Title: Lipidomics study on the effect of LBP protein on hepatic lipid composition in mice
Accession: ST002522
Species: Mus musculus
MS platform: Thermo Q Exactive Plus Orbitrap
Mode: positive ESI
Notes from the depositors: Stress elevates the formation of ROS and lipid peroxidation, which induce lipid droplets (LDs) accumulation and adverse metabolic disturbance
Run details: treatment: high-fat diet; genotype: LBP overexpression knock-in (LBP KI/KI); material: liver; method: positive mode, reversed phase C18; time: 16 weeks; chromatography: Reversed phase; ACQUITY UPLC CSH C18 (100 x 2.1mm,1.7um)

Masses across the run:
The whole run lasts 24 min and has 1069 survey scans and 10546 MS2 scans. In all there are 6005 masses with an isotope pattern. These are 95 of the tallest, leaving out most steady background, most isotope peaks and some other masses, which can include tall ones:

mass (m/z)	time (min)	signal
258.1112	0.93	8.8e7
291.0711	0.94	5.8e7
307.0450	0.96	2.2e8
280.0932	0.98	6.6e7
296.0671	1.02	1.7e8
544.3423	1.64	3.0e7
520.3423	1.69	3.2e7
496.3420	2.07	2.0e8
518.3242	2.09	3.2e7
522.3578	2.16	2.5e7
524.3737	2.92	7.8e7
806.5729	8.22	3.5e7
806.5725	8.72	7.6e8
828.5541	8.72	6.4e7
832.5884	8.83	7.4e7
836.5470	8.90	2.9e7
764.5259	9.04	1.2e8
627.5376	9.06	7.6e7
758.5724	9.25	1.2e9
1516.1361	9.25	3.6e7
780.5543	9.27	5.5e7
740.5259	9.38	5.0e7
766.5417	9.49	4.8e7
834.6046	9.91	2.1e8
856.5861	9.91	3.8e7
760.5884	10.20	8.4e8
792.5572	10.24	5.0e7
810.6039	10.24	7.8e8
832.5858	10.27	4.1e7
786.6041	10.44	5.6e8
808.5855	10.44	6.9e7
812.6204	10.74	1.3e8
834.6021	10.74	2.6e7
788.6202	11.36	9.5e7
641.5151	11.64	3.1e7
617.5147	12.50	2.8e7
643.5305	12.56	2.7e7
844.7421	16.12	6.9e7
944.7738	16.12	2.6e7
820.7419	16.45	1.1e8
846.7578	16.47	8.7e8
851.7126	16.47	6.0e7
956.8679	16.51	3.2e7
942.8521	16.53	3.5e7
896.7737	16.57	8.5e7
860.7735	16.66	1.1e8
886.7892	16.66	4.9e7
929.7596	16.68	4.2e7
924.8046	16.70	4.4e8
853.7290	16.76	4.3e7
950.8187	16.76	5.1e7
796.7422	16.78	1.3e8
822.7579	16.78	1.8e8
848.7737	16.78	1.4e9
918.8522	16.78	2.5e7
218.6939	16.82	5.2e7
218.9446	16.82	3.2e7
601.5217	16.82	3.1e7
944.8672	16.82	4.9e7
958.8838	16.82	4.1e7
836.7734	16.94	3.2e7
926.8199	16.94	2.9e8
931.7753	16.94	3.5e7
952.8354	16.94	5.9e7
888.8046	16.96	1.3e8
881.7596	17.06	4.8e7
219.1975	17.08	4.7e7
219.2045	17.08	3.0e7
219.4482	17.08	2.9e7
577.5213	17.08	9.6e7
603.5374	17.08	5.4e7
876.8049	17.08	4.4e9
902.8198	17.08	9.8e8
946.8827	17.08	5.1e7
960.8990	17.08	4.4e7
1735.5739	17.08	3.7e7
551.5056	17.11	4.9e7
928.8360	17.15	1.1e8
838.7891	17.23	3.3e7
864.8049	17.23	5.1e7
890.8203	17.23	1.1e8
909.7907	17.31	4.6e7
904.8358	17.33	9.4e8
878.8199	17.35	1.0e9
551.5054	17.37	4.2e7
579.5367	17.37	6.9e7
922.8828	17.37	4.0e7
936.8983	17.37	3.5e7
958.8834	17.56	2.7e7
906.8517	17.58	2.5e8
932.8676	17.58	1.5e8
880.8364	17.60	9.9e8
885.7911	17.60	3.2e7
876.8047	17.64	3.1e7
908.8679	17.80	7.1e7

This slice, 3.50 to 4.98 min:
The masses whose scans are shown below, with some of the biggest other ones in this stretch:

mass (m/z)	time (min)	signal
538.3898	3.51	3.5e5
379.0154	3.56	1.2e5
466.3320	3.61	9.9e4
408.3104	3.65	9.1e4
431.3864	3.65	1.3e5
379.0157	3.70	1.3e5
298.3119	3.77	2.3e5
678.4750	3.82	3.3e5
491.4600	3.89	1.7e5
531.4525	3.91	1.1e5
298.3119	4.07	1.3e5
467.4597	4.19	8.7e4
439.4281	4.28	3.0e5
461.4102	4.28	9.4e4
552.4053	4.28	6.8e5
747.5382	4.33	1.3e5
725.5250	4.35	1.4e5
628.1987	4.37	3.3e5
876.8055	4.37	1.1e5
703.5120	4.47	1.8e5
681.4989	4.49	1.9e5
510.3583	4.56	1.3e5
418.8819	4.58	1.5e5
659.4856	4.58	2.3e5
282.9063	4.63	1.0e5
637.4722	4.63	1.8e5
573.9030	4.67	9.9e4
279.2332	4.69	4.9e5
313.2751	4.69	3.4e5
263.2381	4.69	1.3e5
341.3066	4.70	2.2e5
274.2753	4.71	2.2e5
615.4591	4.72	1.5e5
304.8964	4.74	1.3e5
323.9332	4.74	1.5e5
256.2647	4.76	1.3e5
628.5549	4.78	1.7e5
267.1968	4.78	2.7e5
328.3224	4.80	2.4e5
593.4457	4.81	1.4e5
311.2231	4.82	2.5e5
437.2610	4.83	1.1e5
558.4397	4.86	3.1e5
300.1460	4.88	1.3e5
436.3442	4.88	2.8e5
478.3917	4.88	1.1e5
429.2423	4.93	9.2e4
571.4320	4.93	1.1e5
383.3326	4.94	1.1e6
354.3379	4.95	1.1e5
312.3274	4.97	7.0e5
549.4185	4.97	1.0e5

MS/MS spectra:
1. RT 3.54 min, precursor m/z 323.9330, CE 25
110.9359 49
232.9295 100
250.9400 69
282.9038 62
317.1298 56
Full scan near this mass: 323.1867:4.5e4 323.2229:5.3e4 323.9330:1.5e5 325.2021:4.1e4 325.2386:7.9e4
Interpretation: Likely inorganic or metal-containing ion. Estimated probability 0.65.

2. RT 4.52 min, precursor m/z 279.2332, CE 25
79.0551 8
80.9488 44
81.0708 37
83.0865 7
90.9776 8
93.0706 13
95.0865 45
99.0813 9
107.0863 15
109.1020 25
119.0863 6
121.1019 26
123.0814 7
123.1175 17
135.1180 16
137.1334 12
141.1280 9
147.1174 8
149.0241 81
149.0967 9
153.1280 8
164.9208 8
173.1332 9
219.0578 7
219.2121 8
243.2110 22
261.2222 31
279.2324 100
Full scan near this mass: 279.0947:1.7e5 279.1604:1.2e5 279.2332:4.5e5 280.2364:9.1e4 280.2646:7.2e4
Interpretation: The ion is C18H31O2+. Estimated probability 1.00. Likely class: Fatty Acyls. The spectrum may be mixed.
Annotated peaks:
- 79.0551 C6H7+
- 81.0708 C6H9+
- 83.0865 C6H11+
- 93.0706 C7H9+
- 95.0865 C7H11+
- 99.0813 C6H11O+
- 107.0863 C8H11+
- 109.1020 C8H13+
- 119.0863 C9H11+
- 121.1019 C9H13+
- 123.0814 C8H11O+
- 123.1175 C9H15+
- 135.1180 C10H15+
- 137.1334 C10H17+
- 141.1280 C9H17O+
- 147.1174 C11H15+
- 149.0967 C10H13O+
- 153.1280 C10H17O+
- 219.2121 C16H27+ (loss of C2H4O2)
- 279.2324 C18H31O2+ (precursor)

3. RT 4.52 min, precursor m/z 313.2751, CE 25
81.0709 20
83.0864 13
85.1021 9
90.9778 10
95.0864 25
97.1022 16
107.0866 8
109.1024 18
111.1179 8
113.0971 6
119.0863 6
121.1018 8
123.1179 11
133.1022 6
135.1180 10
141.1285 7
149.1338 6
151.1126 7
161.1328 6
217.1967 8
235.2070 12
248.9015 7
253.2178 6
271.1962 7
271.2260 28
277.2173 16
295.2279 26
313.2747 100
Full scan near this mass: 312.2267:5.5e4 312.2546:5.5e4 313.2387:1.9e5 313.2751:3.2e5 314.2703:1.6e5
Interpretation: The ion is C19H37O3+. Possibly formed in the source. Estimated probability 0.99. The spectrum may be mixed.
Annotated peaks:
- 81.0709 C6H9+
- 83.0864 C6H11+
- 85.1021 C6H13+
- 95.0864 C7H11+
- 97.1022 C7H13+
- 107.0866 C8H11+
- 109.1024 C8H13+
- 111.1179 C8H15+
- 113.0971 C7H13O+
- 119.0863 C9H11+
- 121.1018 C9H13+
- 123.1179 C9H15+
- 133.1022 C10H13+
- 135.1180 C10H15+
- 141.1285 C9H17O+
- 149.1338 C11H17+
- 151.1126 C10H15O+
- 217.1967 C16H25+
- 235.2070 C16H27O+
- 253.2178 C16H29O2+ (loss of C3H8O)
- 313.2747 C19H37O3+ (precursor)

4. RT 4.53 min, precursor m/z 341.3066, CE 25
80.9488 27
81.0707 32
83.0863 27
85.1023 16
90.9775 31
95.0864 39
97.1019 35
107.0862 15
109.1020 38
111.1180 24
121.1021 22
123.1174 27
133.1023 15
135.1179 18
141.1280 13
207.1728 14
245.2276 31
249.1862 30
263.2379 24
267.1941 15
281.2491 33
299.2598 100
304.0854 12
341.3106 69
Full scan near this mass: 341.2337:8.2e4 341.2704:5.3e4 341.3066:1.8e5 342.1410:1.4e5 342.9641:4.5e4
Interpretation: Losses from the precursor: C3H6 to 299.2598. Ranked ion formulas (unconfirmed): C21H41O3+, score 0.77. Under C21H41O3+: assigned product ions: 299.2598 C18H35O3+, 281.2491 C18H33O2+, 245.2276 C18H29+, 141.1280 C9H17O+, 135.1179 C10H15+, 133.1023 C10H13+, 123.1174 C9H15+, 121.1021 C9H13+, 111.1180 C8H15+, 109.1020 C8H13+, 107.0862 C8H11+, 97.1019 C7H13+, 95.0864 C7H11+, 85.1023 C6H13+, 83.0863 C6H11+, 81.0707 C6H9+. The spectrum may be mixed.

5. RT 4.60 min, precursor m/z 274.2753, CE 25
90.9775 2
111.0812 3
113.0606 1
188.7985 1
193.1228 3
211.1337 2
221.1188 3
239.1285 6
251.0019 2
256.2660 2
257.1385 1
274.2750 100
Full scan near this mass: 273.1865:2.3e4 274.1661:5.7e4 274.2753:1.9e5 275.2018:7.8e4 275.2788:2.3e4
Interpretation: Best ion formula, uncertain: C16H36NO2+.

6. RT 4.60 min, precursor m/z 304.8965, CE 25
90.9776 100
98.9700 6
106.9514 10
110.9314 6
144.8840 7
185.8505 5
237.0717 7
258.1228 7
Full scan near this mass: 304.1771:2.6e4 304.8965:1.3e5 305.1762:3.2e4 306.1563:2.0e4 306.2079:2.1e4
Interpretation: Likely inorganic or metal-containing ion. This scan alone may not settle the call. Estimated probability 0.78.

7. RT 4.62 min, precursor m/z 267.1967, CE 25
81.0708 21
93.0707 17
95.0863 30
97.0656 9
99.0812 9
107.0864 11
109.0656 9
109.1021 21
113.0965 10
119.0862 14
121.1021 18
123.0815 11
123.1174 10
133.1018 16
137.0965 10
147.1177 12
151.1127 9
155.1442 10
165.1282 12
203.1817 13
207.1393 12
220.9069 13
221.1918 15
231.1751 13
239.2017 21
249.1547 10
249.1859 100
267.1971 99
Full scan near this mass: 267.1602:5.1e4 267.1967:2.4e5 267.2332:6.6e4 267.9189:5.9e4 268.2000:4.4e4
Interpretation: The ion is C16H27O3+. Estimated probability 1.00.
Annotated peaks:
- 81.0708 C6H9+
- 93.0707 C7H9+
- 95.0863 C7H11+
- 97.0656 C6H9O+
- 99.0812 C6H11O+
- 107.0864 C8H11+
- 109.0656 C7H9O+
- 109.1021 C8H13+
- 113.0965 C7H13O+
- 119.0862 C9H11+
- 121.1021 C9H13+
- 123.0815 C8H11O+
- 123.1174 C9H15+
- 133.1018 C10H13+
- 137.0965 C9H13O+
- 147.1177 C11H15+
- 151.1127 C10H15O+
- 155.1442 C10H19O+
- 165.1282 C11H17O+
- 203.1817 C15H23+ (loss of CH2O2 + H2O)
- 207.1393 C13H19O2+ (loss of C3H8O)
- 221.1918 C15H25O+ (loss of CH2O2)
- 239.2017 C15H27O2+ (loss of CO)
- 267.1971 C16H27O3+ (precursor)

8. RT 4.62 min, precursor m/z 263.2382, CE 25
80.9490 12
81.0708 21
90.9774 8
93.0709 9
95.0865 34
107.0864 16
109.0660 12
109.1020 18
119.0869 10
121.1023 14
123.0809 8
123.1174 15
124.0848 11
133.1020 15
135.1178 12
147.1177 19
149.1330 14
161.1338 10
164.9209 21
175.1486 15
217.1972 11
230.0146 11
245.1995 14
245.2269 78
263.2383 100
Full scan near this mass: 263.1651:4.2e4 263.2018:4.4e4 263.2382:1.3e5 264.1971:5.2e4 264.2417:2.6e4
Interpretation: The ion is C18H31O+. Estimated probability 1.00. Likely class: Fatty Acyls.
Annotated peaks:
- 81.0708 C6H9+
- 93.0709 C7H9+
- 95.0865 C7H11+
- 107.0864 C8H11+
- 109.0660 C7H9O+
- 109.1020 C8H13+
- 119.0869 C9H11+
- 121.1023 C9H13+
- 123.0809 C8H11O+
- 123.1174 C9H15+
- 133.1020 C10H13+
- 135.1178 C10H15+
- 147.1177 C11H15+
- 149.1330 C11H17+
- 161.1338 C12H17+
- 175.1486 C13H19+ (loss of C5H12O)
- 217.1972 C16H25+ (loss of C2H6O)
- 263.2383 C18H31O+ (precursor)

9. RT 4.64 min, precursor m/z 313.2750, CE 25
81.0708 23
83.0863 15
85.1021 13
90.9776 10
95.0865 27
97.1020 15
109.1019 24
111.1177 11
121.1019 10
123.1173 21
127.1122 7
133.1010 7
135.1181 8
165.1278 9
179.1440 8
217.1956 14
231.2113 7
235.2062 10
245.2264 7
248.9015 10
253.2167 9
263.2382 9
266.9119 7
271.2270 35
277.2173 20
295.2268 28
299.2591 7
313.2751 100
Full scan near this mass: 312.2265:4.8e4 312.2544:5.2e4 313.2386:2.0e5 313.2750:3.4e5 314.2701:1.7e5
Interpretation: The ion is C19H37O3+. Possibly formed in the source. Estimated probability 0.99.
Annotated peaks:
- 81.0708 C6H9+
- 83.0863 C6H11+
- 85.1021 C6H13+
- 95.0865 C7H11+
- 97.1020 C7H13+
- 109.1019 C8H13+
- 111.1177 C8H15+
- 121.1019 C9H13+
- 123.1173 C9H15+
- 127.1122 C8H15O+
- 135.1181 C10H15+
- 165.1278 C11H17O+
- 263.2382 C18H31O+
- 313.2751 C19H37O3+ (precursor)

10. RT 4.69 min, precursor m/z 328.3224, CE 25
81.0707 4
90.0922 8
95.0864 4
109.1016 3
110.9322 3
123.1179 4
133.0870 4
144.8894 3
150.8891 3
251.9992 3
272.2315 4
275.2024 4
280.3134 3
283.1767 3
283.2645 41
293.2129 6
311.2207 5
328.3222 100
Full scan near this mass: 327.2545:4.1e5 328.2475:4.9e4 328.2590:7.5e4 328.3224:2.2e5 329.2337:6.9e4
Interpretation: The ion is C20H42NO2+. Estimated probability 0.99.
Annotated peaks:
- 81.0707 C6H9+
- 90.0922 C4H12NO+
- 95.0864 C7H11+
- 109.1016 C8H13+
- 123.1179 C9H15+
- 283.2645 C18H35O2+ (loss of C2H7N)
- 328.3222 C20H42NO2+ (precursor)
Ranked candidates for C20H41NO2 [M+H]+:
- 2-(dimethylamino)ethyl hexadecanoate, CCCCCCCCCCCCCCCC(=O)OCCN(C)C, p=25%
- 1-(dimethylamino)ethyl hexadecanoate, CCCCCCCCCCCCCCCC(=O)OC(C)N(C)C, p=7%
- N-ethyl-N-(2-hydroxyethyl)hexadecanamide, CCCCCCCCCCCCCCCC(=O)N(CC)CCO, p=6%
- other, p=62%

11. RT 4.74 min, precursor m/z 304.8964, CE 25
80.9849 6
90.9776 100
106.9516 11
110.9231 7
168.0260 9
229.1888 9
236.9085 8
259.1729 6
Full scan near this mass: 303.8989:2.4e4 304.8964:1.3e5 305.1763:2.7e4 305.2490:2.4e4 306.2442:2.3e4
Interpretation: Likely inorganic or metal-containing ion. This scan alone may not settle the call. Estimated probability 0.78.

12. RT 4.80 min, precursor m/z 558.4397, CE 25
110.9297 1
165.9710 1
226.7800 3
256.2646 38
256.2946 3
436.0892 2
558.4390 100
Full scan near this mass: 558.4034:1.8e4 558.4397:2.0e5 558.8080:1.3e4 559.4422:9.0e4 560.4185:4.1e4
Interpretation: Ranked ion formulas (unconfirmed): C31H60NO7+, score 0.26.

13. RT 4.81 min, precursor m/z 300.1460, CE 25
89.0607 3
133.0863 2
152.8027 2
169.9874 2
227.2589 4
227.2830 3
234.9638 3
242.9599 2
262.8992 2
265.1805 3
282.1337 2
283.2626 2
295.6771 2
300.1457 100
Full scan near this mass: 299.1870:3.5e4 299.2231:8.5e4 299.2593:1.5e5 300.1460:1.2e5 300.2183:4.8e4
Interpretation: Best ion formula, uncertain: C14H22NO6+. This spectrum alone may not be enough to confirm it. The spectrum may be mixed.

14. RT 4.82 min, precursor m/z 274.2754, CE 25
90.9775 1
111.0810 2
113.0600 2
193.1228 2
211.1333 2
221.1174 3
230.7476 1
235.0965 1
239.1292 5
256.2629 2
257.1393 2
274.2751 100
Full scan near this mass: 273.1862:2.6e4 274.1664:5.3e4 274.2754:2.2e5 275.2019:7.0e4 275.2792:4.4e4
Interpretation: Best ion formula, uncertain: C16H36NO2+.

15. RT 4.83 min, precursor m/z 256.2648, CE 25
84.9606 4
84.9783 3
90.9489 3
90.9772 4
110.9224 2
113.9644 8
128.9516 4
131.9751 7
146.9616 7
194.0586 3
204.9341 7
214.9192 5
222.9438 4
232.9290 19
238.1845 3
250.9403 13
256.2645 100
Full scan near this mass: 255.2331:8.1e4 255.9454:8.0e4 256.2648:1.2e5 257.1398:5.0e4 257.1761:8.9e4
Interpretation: The ion is C16H34NO+. This scan alone may not settle the call. The spectrum may be mixed.

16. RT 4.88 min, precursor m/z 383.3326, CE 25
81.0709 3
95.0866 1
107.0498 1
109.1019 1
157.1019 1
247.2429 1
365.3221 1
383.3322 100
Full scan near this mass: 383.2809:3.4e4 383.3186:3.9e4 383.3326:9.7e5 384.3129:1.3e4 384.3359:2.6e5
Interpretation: [M+H]+ of C27H42O; best candidate, uncertain: 3,5-cholestadien-7-one, CC(C)CCCC(C)C1CCC2C3C(=O)C=C4C=CCCC4(C)C3CCC12C. Estimated probability 0.51. Likely class: Steroids and steroid derivatives.
Annotated peaks:
- 81.0709 C6H9+
- 95.0866 C7H11+
- 107.0498 C7H7O+
- 109.1019 C8H13+
- 157.1019 C12H13+
- 365.3221 C27H41+ (loss of H2O)
- 383.3322 C27H43O+ (precursor)
Ranked candidates:
- 3,5-cholestadien-7-one, CC(C)CCCC(C)C1CCC2C3C(=O)C=C4C=CCCC4(C)C3CCC12C as [M+H]+, p=51%
- CC(C)CCCC(C)C1CCC2C3=CC=C4CC(=O)CCC4(C)C3CCC21C as [M+H]+, p=13%
- 7-Oxocholesterol, CC(C)CCCC(C)C1CCC2C3C(=O)C=C4CC(O)CCC4(C)C3CCC12C as [M+H-H2O]+, p=4%
- CC(C)CCCC(C)C1CCC2C3C(C=O)=C4C=CCCC4(C)C3CCC12C as [M+H]+, p=4%
- other, p=28%

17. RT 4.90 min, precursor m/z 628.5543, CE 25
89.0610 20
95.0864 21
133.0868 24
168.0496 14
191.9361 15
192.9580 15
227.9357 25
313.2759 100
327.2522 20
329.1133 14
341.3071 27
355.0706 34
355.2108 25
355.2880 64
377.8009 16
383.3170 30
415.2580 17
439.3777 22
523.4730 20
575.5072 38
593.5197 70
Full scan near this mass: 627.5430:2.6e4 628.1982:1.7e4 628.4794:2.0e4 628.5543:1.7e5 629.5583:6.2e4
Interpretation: Likely formula C37H70O6 ([M+NH4]+, ion C37H74NO6+). Estimated probability 0.83. Likely class: Glycerolipids.
Annotated peaks:
- 95.0864 C7H11+
- 313.2759 C19H37O3+
- 341.3071 C21H41O3+
- 355.2880 C21H39O4+
- 575.5072 C37H67O4+ (loss of 2 H2O + NH3)
- 593.5197 C37H69O5+ (loss of H2O + NH3)

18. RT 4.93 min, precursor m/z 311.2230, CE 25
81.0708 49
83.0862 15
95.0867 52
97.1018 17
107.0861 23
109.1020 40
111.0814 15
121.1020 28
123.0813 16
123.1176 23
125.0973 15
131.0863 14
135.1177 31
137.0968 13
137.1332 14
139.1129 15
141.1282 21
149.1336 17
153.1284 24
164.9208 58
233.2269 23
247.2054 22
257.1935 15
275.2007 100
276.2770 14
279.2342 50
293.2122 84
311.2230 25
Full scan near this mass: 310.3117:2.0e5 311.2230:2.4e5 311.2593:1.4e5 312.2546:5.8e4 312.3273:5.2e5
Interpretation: The ion is C18H31O4+. Estimated probability 1.00. The spectrum may be mixed.
Annotated peaks:
- 81.0708 C6H9+
- 83.0862 C6H11+
- 95.0867 C7H11+
- 97.1018 C7H13+
- 107.0861 C8H11+
- 109.1020 C8H13+
- 111.0814 C7H11O+
- 121.1020 C9H13+
- 123.0813 C8H11O+
- 123.1176 C9H15+
- 125.0973 C8H13O+
- 131.0863 C10H11+
- 135.1177 C10H15+
- 137.0968 C9H13O+
- 137.1332 C10H17+
- 139.1129 C9H15O+
- 141.1282 C9H17O+
- 149.1336 C11H17+
- 153.1284 C10H17O+
- 311.2230 C18H31O4+ (precursor)

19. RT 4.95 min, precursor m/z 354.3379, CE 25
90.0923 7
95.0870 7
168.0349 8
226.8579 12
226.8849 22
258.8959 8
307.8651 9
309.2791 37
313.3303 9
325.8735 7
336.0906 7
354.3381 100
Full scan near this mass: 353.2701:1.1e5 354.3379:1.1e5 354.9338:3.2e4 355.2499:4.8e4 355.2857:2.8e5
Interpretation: The ion is C22H44NO2+. This scan alone may not settle the call.

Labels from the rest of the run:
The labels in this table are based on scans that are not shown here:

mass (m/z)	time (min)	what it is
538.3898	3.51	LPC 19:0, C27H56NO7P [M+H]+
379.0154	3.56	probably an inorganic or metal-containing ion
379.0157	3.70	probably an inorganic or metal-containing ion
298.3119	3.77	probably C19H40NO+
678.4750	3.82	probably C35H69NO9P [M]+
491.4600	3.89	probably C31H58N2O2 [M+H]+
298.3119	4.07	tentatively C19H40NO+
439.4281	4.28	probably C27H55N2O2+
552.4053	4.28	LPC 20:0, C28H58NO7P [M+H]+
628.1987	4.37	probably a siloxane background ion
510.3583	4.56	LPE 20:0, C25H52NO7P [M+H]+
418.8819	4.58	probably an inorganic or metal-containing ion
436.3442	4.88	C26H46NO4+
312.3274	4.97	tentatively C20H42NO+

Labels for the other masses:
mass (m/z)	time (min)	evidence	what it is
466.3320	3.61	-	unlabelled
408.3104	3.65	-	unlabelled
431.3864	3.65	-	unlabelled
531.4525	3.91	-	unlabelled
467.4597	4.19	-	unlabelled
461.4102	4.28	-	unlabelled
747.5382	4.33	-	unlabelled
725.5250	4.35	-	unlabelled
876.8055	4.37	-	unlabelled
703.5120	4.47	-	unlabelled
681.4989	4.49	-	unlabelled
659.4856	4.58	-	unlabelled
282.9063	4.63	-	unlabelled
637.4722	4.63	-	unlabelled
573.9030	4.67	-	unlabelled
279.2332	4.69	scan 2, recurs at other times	C18H31O2+ (the spectrum may be mixed) (perhaps background, or a peak's tail)
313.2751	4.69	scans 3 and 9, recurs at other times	C19H37O3+ (the spectrum may be mixed) (perhaps background, or a peak's tail)
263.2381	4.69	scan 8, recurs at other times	C18H31O+ (perhaps background, or a peak's tail)
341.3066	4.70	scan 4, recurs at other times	unlabelled (perhaps background, or a peak's tail)
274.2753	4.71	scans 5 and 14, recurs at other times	tentatively C16H36NO2+ (perhaps background, or a peak's tail)
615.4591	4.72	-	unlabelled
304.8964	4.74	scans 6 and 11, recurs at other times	probably an inorganic or metal-containing ion (perhaps background, or a peak's tail)
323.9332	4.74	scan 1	probably an inorganic or metal-containing ion
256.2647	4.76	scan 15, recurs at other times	probably C16H34NO+ (the spectrum may be mixed) (perhaps background, or a peak's tail)
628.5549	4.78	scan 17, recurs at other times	probably C37H70O6 [M+NH4]+ (perhaps background, or a peak's tail)
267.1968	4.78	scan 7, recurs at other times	C16H27O3+ (perhaps background, or a peak's tail)
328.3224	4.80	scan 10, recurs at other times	C20H42NO2+ (perhaps background, or a peak's tail)
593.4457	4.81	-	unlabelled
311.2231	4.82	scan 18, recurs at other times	C18H31O4+ (the spectrum may be mixed) (perhaps background, or a peak's tail)
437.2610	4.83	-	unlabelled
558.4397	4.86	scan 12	unlabelled
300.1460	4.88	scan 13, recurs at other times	tentatively C14H22NO6+ (the spectrum may be mixed) (perhaps background, or a peak's tail)
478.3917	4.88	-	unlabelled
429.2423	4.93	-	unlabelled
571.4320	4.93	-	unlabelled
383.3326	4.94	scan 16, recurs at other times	tentatively 3,5-cholestadien-7-one, C27H42O [M+H]+ (perhaps background, or a peak's tail)
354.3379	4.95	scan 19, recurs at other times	probably C22H44NO2+ (perhaps background, or a peak's tail)
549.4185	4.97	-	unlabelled